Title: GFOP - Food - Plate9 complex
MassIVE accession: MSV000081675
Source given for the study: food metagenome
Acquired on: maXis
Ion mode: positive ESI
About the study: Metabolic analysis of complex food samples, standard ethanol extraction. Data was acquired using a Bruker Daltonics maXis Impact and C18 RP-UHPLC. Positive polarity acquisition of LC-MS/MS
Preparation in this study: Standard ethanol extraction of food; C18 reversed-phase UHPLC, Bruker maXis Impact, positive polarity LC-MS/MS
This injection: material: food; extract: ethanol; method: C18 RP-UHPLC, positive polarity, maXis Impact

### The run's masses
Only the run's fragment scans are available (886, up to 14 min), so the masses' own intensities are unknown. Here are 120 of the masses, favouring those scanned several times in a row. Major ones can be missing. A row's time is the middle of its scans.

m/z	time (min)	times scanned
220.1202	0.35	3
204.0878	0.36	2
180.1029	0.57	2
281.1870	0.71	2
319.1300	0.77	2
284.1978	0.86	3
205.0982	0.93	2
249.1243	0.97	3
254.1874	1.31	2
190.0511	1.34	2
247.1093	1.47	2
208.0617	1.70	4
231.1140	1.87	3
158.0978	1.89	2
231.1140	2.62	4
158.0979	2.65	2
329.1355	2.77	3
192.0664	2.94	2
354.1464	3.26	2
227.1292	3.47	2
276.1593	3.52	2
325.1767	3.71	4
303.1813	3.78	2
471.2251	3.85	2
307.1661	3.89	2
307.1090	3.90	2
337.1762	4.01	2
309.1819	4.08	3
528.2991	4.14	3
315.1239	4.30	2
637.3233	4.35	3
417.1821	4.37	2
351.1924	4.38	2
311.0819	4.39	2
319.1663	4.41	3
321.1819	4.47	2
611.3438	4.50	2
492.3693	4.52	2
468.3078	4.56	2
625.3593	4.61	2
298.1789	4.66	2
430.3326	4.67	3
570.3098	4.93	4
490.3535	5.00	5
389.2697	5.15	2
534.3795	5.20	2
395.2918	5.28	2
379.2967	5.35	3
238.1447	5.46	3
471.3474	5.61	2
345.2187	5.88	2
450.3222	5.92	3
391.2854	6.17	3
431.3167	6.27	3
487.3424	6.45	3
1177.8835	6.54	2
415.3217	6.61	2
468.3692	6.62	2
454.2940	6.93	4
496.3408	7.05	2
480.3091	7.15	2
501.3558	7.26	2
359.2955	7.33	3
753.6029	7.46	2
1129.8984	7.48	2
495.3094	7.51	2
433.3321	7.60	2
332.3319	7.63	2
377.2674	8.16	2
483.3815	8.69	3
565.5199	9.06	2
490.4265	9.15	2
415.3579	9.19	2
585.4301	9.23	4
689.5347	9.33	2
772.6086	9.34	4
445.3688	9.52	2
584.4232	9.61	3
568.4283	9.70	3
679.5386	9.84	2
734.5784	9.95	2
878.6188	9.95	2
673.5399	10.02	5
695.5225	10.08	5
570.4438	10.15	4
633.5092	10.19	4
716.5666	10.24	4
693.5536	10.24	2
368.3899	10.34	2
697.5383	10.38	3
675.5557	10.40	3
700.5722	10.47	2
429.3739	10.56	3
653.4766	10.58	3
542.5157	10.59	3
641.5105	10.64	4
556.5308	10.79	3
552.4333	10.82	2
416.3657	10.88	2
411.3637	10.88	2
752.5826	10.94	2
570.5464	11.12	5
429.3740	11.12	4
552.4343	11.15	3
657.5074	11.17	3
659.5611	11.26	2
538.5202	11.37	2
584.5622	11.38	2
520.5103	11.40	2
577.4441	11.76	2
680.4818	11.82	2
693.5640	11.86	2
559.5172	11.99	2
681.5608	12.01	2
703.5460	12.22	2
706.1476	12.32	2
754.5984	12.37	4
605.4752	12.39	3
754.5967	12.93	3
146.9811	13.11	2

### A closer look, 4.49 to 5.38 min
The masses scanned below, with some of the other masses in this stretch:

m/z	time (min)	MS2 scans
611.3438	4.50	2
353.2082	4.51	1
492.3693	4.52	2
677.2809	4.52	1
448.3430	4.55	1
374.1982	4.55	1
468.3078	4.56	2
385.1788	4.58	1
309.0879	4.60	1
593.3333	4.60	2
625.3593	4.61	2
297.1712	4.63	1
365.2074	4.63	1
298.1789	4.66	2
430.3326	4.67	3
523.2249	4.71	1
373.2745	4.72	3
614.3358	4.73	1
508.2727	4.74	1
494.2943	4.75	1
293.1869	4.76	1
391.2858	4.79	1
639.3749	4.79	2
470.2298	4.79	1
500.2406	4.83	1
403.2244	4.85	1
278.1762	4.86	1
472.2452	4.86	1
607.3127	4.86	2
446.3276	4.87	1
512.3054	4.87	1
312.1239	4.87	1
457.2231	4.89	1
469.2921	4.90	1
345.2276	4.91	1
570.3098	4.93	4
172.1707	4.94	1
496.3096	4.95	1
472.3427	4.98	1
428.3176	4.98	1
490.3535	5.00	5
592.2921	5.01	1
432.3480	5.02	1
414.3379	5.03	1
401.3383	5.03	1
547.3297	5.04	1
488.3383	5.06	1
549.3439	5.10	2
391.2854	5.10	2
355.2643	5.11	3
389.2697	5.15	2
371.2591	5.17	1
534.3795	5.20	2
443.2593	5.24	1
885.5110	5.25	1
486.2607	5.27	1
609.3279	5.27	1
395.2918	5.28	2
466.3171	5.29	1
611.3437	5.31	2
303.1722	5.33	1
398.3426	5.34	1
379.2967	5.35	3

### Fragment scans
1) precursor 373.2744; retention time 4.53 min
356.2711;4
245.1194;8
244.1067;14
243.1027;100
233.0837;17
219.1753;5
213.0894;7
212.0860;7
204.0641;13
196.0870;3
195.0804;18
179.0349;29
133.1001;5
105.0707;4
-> Best ion formula, uncertain: C24H37O3+. Much of the strong signal is not assigned to this ion.

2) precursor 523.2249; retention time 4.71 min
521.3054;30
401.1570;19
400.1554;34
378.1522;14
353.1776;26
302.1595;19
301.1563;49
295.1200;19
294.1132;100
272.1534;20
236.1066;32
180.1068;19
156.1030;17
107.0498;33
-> Small ions: 156.1030 C8H14NO2+.

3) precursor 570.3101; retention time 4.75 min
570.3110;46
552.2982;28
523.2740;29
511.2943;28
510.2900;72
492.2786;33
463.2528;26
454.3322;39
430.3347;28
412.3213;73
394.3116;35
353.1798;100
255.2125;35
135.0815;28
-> Likely formula C29H47NO8S ([M+H]+, ion C29H48NO8S+). Likely class: Steroids and steroid derivatives.
Peaks:
  135.0815: C9H11O+
  255.2125: C19H27+
  353.1798: C19H29O4S+
  394.3116: C27H40NO+
  430.3347: C27H44NO3+
  454.3322: C26H46O6+•
  463.2528: C26H39O5S+
  510.2900: C27H44NO6S+ loss of C2H4O2
  523.2740: C28H43O7S+ loss of CH5NO
  570.3110: precursor

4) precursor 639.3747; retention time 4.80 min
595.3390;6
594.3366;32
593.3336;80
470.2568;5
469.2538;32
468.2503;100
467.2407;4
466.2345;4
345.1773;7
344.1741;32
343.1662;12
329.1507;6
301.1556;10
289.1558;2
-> Likely formula C35H50N4O7 ([M+H]+, ion C35H51N4O7+). Likely class: Tetrapyrroles and derivatives.
Peaks:
  301.1556: C17H21N2O3+
  329.1507: C18H21N2O4+
  343.1662: C19H23N2O4+
  344.1741: C16H26NO7+
  466.2345: C26H32N3O5+
  468.2503: C26H34N3O5+
  593.3336: C33H45N4O6+ loss of C2H6O

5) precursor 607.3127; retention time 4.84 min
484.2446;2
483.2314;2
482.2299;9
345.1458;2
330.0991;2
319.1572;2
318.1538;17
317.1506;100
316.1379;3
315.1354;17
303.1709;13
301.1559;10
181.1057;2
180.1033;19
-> Likely formula C33H42N4O7 ([M+H]+, ion C33H43N4O7+). Likely class: Tetrapyrroles and derivatives.
Peaks:
  180.1033: C10H14NO2+
  301.1559: C17H21N2O3+
  303.1709: C17H23N2O3+
  315.1354: C17H19N2O4+
  317.1506: C17H21N2O4+
  482.2299: C26H32N3O6+
Chance of each structure for C33H42N4O7 [M+H]+:
  C=CC1=C(C)C(Cc2[nH]c(Cc3[nH]c(C=C4NC(=O)C(C)C4CC)c(C)c3CCC(=O)O)c(CC(O)C(=O)O)c2C)NC1=O 0.08
  C=CC1=C(C)C(Cc2[nH]c(Cc3[nH]c(C=C4NC(=O)C(C)C4CCO)c(C)c3CCC(=O)O)c(CCC(=O)O)c2C)NC1=O 0.04
  C=CC1=C(C)C(Cc2[nH]c(Cc3[nH]c(C=C4NC(=O)C(C)C4C(C)O)c(C)c3CCC(=O)O)c(CCC(=O)O)c2C)NC1=O 0.04
  CC=C1C(=O)NC(Cc2[nH]c(Cc3[nH]c(C=C4NC(=O)C(C)C4CC)c(C)c3CCC(=O)O)c(CCC(=O)O)c2C)C1=CO 0.03
  other 0.81

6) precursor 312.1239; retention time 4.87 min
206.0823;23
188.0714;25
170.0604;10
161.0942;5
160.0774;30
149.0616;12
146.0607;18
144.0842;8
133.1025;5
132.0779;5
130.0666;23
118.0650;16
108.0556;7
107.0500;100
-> Composition C18H18NO4+; not identified further. Likely class: Indoles and derivatives.
Peaks:
  107.0500: C7H7O+
  118.0650: C8H8N+
  130.0666: C9H8N+
  133.1025: C10H13+
  146.0607: C9H8NO+
  149.0616: C9H9O2+
  160.0774: C10H10NO+
  170.0604: C11H8NO+
  188.0714: C11H10NO2+
  206.0823: C11H12NO3+

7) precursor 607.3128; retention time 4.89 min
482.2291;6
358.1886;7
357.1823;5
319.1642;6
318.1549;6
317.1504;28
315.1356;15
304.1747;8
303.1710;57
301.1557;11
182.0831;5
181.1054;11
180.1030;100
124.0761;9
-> Likely formula C33H42N4O7 ([M+H]+, ion C33H43N4O7+). Likely class: Tetrapyrroles and derivatives.
Peaks:
  124.0761: C7H10NO+
  180.1030: C10H14NO2+
  182.0831: C9H12NO3+
  301.1557: C17H21N2O3+
  303.1710: C17H23N2O3+
  315.1356: C17H19N2O4+
  317.1504: C17H21N2O4+
  319.1642: C12H23N4O6+
  357.1823: C20H25N2O4+
  358.1886: C17H28NO7+
  482.2291: C26H32N3O6+

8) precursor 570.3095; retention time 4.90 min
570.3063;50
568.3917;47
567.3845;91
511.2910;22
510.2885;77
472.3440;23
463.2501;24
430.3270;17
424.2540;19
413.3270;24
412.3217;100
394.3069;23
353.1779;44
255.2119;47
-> Neutral losses: C2H4O2 to 510.2885, C6H10O4 to 424.2540.

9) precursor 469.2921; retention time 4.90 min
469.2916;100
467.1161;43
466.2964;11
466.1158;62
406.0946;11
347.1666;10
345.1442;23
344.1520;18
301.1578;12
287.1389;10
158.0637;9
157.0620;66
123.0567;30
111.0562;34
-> Small ions: 111.0562 C5H7N2O+.

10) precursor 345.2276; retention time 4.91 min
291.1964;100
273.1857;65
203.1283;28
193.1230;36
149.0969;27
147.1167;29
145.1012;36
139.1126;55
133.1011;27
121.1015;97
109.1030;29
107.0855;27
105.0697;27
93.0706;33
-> Likely formula C18H32O6 ([M+H]+, ion C18H33O6+).
Peaks:
  93.0706: C7H9+
  105.0697: C8H9+
  107.0855: C8H11+
  121.1015: C9H13+
  133.1011: C10H13+
  139.1126: C9H15O+
  145.1012: C11H13+
  149.0969: C10H13O+
  203.1283: C10H19O4+
  273.1857: C18H25O2+
  291.1964: C18H27O3+ loss of 3 H2O
Chance of each structure for C18H32O6 [M+H]+:
  delta14-9-PhytoF, CCC(O)C=CC(O)C1CC(O)C(CCCCCCCC(=O)O)O1 0.13
  FA 18:2+4O, CCC(O)C1CC(O)C(C=CC(O)CCCCCCCC(=O)O)O1 0.08
  delta10-13-PhytoF, CCC1OC(C(O)C=CC(O)CCCCCCCC(=O)O)CC1O 0.06
  delta14-10-PhytoF, CCC(O)C=CC1OC(C(O)CCCCCCCC(=O)O)CC1O 0.04
  other 0.69

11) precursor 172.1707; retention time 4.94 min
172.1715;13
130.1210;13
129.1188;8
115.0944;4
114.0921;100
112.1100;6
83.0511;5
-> Best ion formula, uncertain: C10H22NO+. The call may need more than this one scan.
Peaks:
  114.0921: C6H12NO+ loss of C4H10
  172.1715: precursor
Chance of each structure for C10H21NO [M+H]+:
  WS-23, CNC(=O)C(C)(C(C)C)C(C)C 0.28
  other 0.72

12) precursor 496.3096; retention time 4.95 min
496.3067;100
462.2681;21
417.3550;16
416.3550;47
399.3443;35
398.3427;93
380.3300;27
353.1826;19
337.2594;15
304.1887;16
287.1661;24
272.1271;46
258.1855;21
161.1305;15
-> Neutral losses: SO3 to 416.3550.

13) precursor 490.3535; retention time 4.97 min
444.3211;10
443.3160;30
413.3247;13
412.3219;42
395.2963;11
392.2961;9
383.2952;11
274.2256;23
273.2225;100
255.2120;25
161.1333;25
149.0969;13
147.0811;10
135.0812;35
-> Likely formula C29H47NO5 ([M+H]+, ion C29H48NO5+). Likely class: Steroids and steroid derivatives.
Peaks:
  135.0812: C9H11O+
  147.0811: C10H11O+
  149.0969: C10H13O+
  161.1333: C12H17+
  255.2120: C19H27+
  273.2225: C19H29O+
  383.2952: C26H39O2+
  392.2961: C27H38NO+
  395.2963: C27H39O2+
  412.3219: C27H42NO2+ loss of C2H6O3
  443.3160: C28H43O4+ loss of CH5NO
Chance of each structure for C29H47NO5 [M+H]+:
  CC(=O)OC1CC(CO)CNC12OC1CC3C4CCC5CC(O)CCC5(C)C4CCC3(C)C1C2C (in silico) 0.10
  other 0.90

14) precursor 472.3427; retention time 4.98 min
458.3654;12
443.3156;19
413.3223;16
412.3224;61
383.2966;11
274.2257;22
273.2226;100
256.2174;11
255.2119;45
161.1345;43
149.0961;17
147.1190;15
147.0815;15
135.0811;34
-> Appears at about the same time as scan 13, and together they fit one molecule, C29H47NO5, as [M+H]+ there and [M+H-H2O]+ here. The ion is then C29H46NO4+.
Peaks:
  135.0811: C9H11O+
  147.0815: C10H11O+
  149.0961: C10H13O+
  161.1345: C12H17+
  255.2119: C19H27+
  273.2226: C19H29O+
  383.2966: C26H39O2+ loss of C3H7NO2
  412.3224: C27H42NO2+ loss of C2H4O2

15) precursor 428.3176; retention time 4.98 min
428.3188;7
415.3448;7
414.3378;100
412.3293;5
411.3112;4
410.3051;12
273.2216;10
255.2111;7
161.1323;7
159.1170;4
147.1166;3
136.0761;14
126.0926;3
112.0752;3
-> Best ion formula, uncertain: C27H42NO3+. Much of the strong signal is not assigned to this ion.

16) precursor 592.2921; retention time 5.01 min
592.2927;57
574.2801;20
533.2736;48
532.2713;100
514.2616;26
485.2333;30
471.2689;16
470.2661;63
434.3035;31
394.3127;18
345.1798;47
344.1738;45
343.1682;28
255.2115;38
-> This mass peaks at the same time as that of scan 3, and the two masses fit one molecule, C29H47NO8S, as [M+H]+ there and [M+Na]+ here. So this ion is probably C29H47NNaO8S+.
Peaks:
  255.2115: C19H27+
  344.1738: C16H26NO7+
  470.2661: C26H39NaO6+•
  514.2616: C27H41NNaO5S+ loss of C2H6O3
  532.2713: C27H43NNaO6S+ loss of C2H4O2
  592.2927: precursor

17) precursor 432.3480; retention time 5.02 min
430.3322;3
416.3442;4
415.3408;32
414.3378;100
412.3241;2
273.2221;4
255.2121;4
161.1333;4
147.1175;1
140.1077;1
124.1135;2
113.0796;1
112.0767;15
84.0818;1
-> [M+H]+ of C27H45NO3; a weak lead is CC1CNC2C(C)C3C(CC4C5CCC6CC(O)CCC6(C)C5CCC43C)OC2(O)C1 or something close to it. Likely class: Steroids and steroid derivatives.
Peaks:
  112.0767: C6H10NO+
  273.2221: C19H29O+
  414.3378: C27H44NO2+ loss of H2O
Chance of each structure for C27H45NO3 [M+H]+:
  CC1CNC2C(C)C3C(CC4C5CCC6CC(O)CCC6(C)C5CCC43C)OC2(O)C1 0.35
  CC1CNC2(CC1O)OC1CC3C4CCC5CC(O)CCC5(C)C4CCC3(C)C1C2C 0.06
  Peimine, CC1CCC2N(C1)CC1C3CC4C(CC(O)C5CC(O)CCC54C)C3CCC1C2(C)O 0.03
  other 0.56

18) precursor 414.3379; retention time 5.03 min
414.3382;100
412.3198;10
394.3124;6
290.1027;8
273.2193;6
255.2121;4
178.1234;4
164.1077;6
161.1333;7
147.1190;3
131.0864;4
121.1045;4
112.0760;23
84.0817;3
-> Composition C27H44NO2+; not identified further. Likely class: Steroids and steroid derivatives.
Peaks:
  84.0817: C5H10N+
  112.0760: C6H10NO+
  131.0864: C10H11+
  161.1333: C12H17+
  164.1077: C10H14NO+
  178.1234: C11H16NO+
  255.2121: C19H27+
  414.3382: precursor
Chance of each structure for C27H43NO2 [M+H]+:
  Solasodine, CC1CCC2(NC1)OC1CC3C4CC=C5CC(O)CCC5(C)C4CCC3(C)C1C2C 0.11
  CC(CC1CCN(C)C1=O)C1CCC2C3CC=C4CC(O)CCC4(C)C3CCC12C 0.07
  CC(CN1CCCC(=O)C1)C1CCC2C3CC=C4CC(O)CCC4(C)C3CCC12C 0.06
  CC(CN1CCC(=O)CC1)C1CCC2C3CC=C4CC(O)CCC4(C)C3CCC12C 0.04
  CC(C)CCCC(C)C1CCC2C3CC(=O)C4=CC(=NO)CCC4(C)C3CCC12C 0.04
  other 0.68

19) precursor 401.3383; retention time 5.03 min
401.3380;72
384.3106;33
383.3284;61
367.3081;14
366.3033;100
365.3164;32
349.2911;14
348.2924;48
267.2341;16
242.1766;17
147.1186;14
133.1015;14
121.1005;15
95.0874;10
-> Likely formula C22H44N2O4 ([M+H]+, ion C22H45N2O4+).
Peaks:
  133.1015: C10H13+
  147.1186: C11H15+
  242.1766: C13H24NO3+
  267.2341: C17H31O2+
  348.2924: C22H38NO2+ loss of 2 H2O + NH3
  365.3164: C22H41N2O2+ loss of 2 H2O
  366.3033: C22H40NO3+ loss of H2O + NH3
  383.3284: C22H43N2O3+ loss of H2O
  401.3380: precursor

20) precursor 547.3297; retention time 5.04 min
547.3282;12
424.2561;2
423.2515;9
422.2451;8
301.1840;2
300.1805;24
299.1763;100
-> Likely formula C32H42N4O4 ([M+H]+, ion C32H43N4O4+).
Peaks:
  299.1763: C18H23N2O2+
  422.2451: C25H32N3O3+
  547.3282: precursor

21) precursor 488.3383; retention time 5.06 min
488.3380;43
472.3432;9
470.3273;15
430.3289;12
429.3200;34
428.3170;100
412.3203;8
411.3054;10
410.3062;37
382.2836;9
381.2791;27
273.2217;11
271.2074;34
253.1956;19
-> Likely formula C29H45NO5 ([M+H]+, ion C29H46NO5+). Likely class: Steroids and steroid derivatives.
Peaks:
  253.1956: C19H25+
  271.2074: C19H27O+
  273.2217: C19H29O+
  381.2791: C26H37O2+
  410.3062: C27H40NO2+ loss of C2H6O3
  428.3170: C27H42NO3+ loss of C2H4O2
  470.3273: C29H44NO4+ loss of H2O
  488.3380: precursor

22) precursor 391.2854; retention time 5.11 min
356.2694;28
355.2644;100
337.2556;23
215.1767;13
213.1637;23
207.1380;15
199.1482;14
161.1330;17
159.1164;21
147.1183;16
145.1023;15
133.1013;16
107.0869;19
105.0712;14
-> [M+H-H2O]+, C24H40O5, CC(CCC(=O)O)C1CCC2C3C(O)CC4CC(O)CCC4(C)C3CC(O)C12C, cholic acid [level 2] Alternative with the same formula: 3a,4b,7a-trihydroxy-5b-cholanoic acid (CC(CCC(=O)O)C1CCC2C3C(O)CC4C(O)C(O)CCC4(C)C3CCC12C). Class: Lipids and lipid-like molecules > Steroids and steroid derivatives.
Peaks:
  105.0712: C8H9+
  107.0869: C8H11+
  133.1013: C10H13+
  145.1023: C11H13+
  147.1183: C11H15+
  161.1330: C12H17+
  199.1482: C15H19+
  207.1380: C13H19O2+
  337.2556: C24H33O+ loss of 3 H2O
  355.2644: C24H35O2+ loss of 2 H2O

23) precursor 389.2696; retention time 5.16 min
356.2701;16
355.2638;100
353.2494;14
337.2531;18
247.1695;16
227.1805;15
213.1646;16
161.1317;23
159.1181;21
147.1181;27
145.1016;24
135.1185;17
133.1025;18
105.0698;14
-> Composition C24H37O4+; not identified further. Likely class: Steroids and steroid derivatives.
Peaks:
  105.0698: C8H9+
  133.1025: C10H13+
  135.1185: C10H15+
  145.1016: C11H13+
  147.1181: C11H15+
  159.1181: C12H15+
  213.1646: C16H21+
  227.1805: C17H23+
  247.1695: C16H23O2+
  353.2494: C24H33O2+ loss of 2 H2O

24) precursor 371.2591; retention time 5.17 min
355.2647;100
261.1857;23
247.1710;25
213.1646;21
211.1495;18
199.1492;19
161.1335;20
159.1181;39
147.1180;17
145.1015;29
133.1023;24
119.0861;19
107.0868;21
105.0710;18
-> Composition C24H35O3+; not identified further. Likely class: Steroids and steroid derivatives.
Peaks:
  105.0710: C8H9+
  107.0868: C8H11+
  119.0861: C9H11+
  133.1023: C10H13+
  145.1015: C11H13+
  147.1180: C11H15+
  159.1181: C12H15+
  161.1335: C12H17+
  199.1492: C15H19+
  211.1495: C16H19+
  213.1646: C16H21+
  247.1710: C16H23O2+
  261.1857: C17H25O2+

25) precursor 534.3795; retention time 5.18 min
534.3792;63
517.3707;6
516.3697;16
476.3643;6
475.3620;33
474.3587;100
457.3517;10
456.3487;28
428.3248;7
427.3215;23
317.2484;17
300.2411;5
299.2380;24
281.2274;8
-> Likely formula C31H51NO6 ([M+H]+, ion C31H52NO6+).
Peaks:
  281.2274: C21H29+
  299.2380: C21H31O+
  317.2484: C21H33O2+
  427.3215: C28H43O3+
  456.3487: C29H46NO3+ loss of C2H6O3
  474.3587: C29H48NO4+ loss of C2H4O2
  516.3697: C31H50NO5+ loss of H2O
  534.3792: precursor

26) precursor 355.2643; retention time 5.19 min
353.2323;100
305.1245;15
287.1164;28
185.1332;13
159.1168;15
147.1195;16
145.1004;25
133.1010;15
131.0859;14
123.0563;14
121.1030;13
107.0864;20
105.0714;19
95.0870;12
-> Best ion formula, uncertain: C24H35O2+. Possibly formed in the source.

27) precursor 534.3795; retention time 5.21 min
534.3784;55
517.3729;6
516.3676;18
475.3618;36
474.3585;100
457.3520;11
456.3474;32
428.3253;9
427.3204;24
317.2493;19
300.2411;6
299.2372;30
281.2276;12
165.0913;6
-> Neutral losses: C2H4O2 to 474.3585.

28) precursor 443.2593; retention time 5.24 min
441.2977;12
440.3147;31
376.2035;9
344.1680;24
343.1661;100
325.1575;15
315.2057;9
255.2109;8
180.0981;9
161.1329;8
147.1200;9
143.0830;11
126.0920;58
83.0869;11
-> Small ions: 161.1329 C12H17+, 83.0869 C6H11+.

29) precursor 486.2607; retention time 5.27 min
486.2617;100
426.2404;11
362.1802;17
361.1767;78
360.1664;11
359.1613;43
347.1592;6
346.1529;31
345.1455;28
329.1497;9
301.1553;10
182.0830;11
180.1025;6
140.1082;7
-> Likely formula C26H35N3O6 ([M+H]+, ion C26H36N3O6+).
Peaks:
  140.1082: C8H14NO+
  180.1025: C10H14NO2+
  182.0830: C9H12NO3+
  301.1553: C17H21N2O3+
  329.1497: C18H21N2O4+
  345.1455: C18H21N2O5+
  346.1529: C18H22N2O5+•
  359.1613: C19H23N2O5+
  361.1767: C19H25N2O5+
  426.2404: C24H32N3O4+ loss of C2H4O2
  486.2617: precursor

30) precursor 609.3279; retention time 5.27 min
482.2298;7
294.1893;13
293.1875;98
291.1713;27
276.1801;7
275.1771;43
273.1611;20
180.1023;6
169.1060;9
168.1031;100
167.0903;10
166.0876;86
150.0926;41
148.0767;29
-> Likely formula C33H44N4O7 ([M+H]+, ion C33H45N4O7+). Likely class: Tetrapyrroles and derivatives.
Peaks:
  148.0767: C9H10NO+
  150.0926: C9H12NO+
  166.0876: C9H12NO2+
  168.1031: C9H14NO2+
  180.1023: C10H14NO2+
  273.1611: C16H21N2O2+
  275.1771: C16H23N2O2+
  291.1713: C16H23N2O3+
  293.1875: C16H25N2O3+
  482.2298: C26H32N3O6+
Chance of each structure for C33H44N4O7 [M+H]+:
  CCC1=C(C)C(Cc2[nH]c(Cc3[nH]c(CC4NC(=O)C(C)=C4CCO)c(C)c3CCC(=O)O)c(CCC(=O)O)c2C)NC1=O 0.10
  other 0.90

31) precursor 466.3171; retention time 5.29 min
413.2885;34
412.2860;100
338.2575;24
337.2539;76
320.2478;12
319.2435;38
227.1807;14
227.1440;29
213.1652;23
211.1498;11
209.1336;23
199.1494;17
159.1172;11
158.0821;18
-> [M+H]+ of C26H43NO6. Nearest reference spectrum glycocholic acid, CC(CCC(=O)NCC(=O)O)C1CCC2C3C(O)CC4CC(O)CCC4(C)C3CC(O)C12C; the fit is partial, so an isomer is as likely. Alternative with the same formula: glycohyocholic acid (CC(CCC(=O)NCC(=O)O)C1CCC2C3C(O)C(O)C4CC(O)CCC4(C)C3CCC12C). (Lipids and lipid-like molecules > Steroids and steroid derivatives).
Peaks:
  158.0821: C7H12NO3+
  159.1172: C12H15+
  199.1494: C15H19+
  209.1336: C16H17+
  211.1498: C16H19+
  213.1652: C16H21+
  227.1440: C16H19O+
  227.1807: C17H23+
  319.2435: C24H31+
  337.2539: C24H33O+
  412.2860: C26H38NO3+ loss of 3 H2O

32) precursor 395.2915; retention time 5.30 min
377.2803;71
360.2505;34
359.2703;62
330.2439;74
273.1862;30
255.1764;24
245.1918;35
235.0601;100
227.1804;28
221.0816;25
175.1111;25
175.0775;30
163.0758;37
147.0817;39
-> Composition C22H39N2O4+; not identified further. This scan alone may not settle the call.

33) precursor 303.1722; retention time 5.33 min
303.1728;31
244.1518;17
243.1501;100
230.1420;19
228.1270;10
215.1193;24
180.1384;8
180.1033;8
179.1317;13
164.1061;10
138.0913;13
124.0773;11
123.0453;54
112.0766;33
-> Best ion formula, uncertain: C17H23N2O3+.
Peaks:
  112.0766: C6H10NO+
  123.0453: C7H7O2+
  124.0773: C7H10NO+
  138.0913: C8H12NO+
  179.1317: C11H17NO+•
  180.1033: C10H14NO2+
  180.1384: C11H18NO+
  215.1193: C13H15N2O+ loss of C4H8O2
  228.1270: C14H16N2O+•
  230.1420: C14H18N2O+•
  243.1501: C15H19N2O+ loss of C2H4O2
  303.1728: precursor

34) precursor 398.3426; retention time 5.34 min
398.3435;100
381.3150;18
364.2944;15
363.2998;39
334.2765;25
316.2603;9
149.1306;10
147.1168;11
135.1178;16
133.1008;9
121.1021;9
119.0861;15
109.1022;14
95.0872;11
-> Small ions: 147.1168 C11H15+, 135.1178 C10H15+, 121.1021 C9H13+, 119.0861 C9H11+, 109.1022 C8H13+.

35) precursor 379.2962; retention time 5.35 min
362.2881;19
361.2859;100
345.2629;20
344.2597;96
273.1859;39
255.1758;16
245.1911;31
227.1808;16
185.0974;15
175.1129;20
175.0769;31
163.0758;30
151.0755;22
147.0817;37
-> Likely formula C22H38N2O3 ([M+H]+, ion C22H39N2O3+).
Peaks:
  147.0817: C10H11O+
  151.0755: C9H11O2+
  163.0758: C10H11O2+
  175.0769: C11H11O2+
  175.1129: C12H15O+
  185.0974: C13H13O+
  245.1911: C17H25O+
  344.2597: C22H34NO2+ loss of H2O + NH3
  361.2859: C22H37N2O2+ loss of H2O

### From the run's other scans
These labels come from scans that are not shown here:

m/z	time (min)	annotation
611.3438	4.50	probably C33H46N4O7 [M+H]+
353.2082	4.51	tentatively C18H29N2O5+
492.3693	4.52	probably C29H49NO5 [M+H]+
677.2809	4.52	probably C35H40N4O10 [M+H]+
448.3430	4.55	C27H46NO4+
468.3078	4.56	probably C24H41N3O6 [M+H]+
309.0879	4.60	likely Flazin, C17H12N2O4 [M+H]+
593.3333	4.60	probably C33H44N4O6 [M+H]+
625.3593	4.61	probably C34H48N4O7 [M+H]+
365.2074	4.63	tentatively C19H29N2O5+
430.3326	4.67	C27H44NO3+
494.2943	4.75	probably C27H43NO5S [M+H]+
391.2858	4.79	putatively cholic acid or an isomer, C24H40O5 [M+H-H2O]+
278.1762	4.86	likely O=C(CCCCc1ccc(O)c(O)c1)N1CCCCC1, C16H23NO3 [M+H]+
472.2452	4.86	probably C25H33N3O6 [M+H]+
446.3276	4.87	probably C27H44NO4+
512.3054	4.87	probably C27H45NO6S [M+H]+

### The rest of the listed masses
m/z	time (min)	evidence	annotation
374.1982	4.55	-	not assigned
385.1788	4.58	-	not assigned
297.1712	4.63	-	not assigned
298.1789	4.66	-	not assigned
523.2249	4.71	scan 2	not assigned
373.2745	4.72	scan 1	tentatively C24H37O3+ (the spectrum may be mixed)
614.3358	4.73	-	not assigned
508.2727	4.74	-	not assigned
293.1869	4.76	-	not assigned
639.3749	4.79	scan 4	probably C35H50N4O7 [M+H]+
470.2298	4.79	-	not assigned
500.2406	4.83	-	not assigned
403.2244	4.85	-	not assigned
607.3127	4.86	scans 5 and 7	probably C33H42N4O7 [M+H]+
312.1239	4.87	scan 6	C18H18NO4+
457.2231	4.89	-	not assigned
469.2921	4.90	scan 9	not assigned
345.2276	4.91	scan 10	probably C18H32O6 [M+H]+
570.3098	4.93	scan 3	probably C29H47NO8S [M+H]+
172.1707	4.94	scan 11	tentatively C10H22NO+
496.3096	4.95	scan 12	not assigned
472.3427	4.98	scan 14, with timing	probably [M+H-H2O]+ of the molecule that gives 490.3535 (C29H47NO5)
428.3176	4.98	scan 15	tentatively C27H42NO3+ (the spectrum may be mixed)
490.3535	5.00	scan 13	probably C29H47NO5 [M+H]+
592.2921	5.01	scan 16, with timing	probably [M+Na]+ of the molecule that gives 570.3098 (C29H47NO8S)
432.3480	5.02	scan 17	tentatively CC1CNC2C(C)C3C(CC4C5CCC6CC(O)CCC6(C)C5CCC43C)OC2(O)C1 or an isomer, C27H45NO3 [M+H]+
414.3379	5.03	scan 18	C27H44NO2+
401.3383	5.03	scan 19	probably C22H44N2O4 [M+H]+
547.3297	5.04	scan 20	probably C32H42N4O4 [M+H]+
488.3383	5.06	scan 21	probably C29H45NO5 [M+H]+
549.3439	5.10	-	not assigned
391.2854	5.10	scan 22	putatively cholic acid or an isomer, C24H40O5 [M+H-H2O]+
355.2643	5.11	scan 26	tentatively C24H35O2+
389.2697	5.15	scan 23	C24H37O4+
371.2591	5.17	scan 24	C24H35O3+
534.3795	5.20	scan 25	probably C31H51NO6 [M+H]+
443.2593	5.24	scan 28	not assigned
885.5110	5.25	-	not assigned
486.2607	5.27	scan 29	probably C26H35N3O6 [M+H]+
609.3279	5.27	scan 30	probably C33H44N4O7 [M+H]+
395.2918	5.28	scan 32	probably C22H39N2O4+
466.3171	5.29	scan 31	tentatively glycocholic acid or an isomer, C26H43NO6 [M+H]+
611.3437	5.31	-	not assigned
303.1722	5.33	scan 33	tentatively C17H23N2O3+
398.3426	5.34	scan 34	not assigned
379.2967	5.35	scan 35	probably C22H38N2O3 [M+H]+

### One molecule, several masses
- At 4.93 min, 2 masses probably come from one molecule, C29H47NO8S: 570.3098 [M+H]+ and 592.2921 [M+Na]+.
- At 5.00 min, 2 masses probably come from one molecule, C29H47NO5: 490.3535 [M+H]+ and 472.3427 [M+H-H2O]+.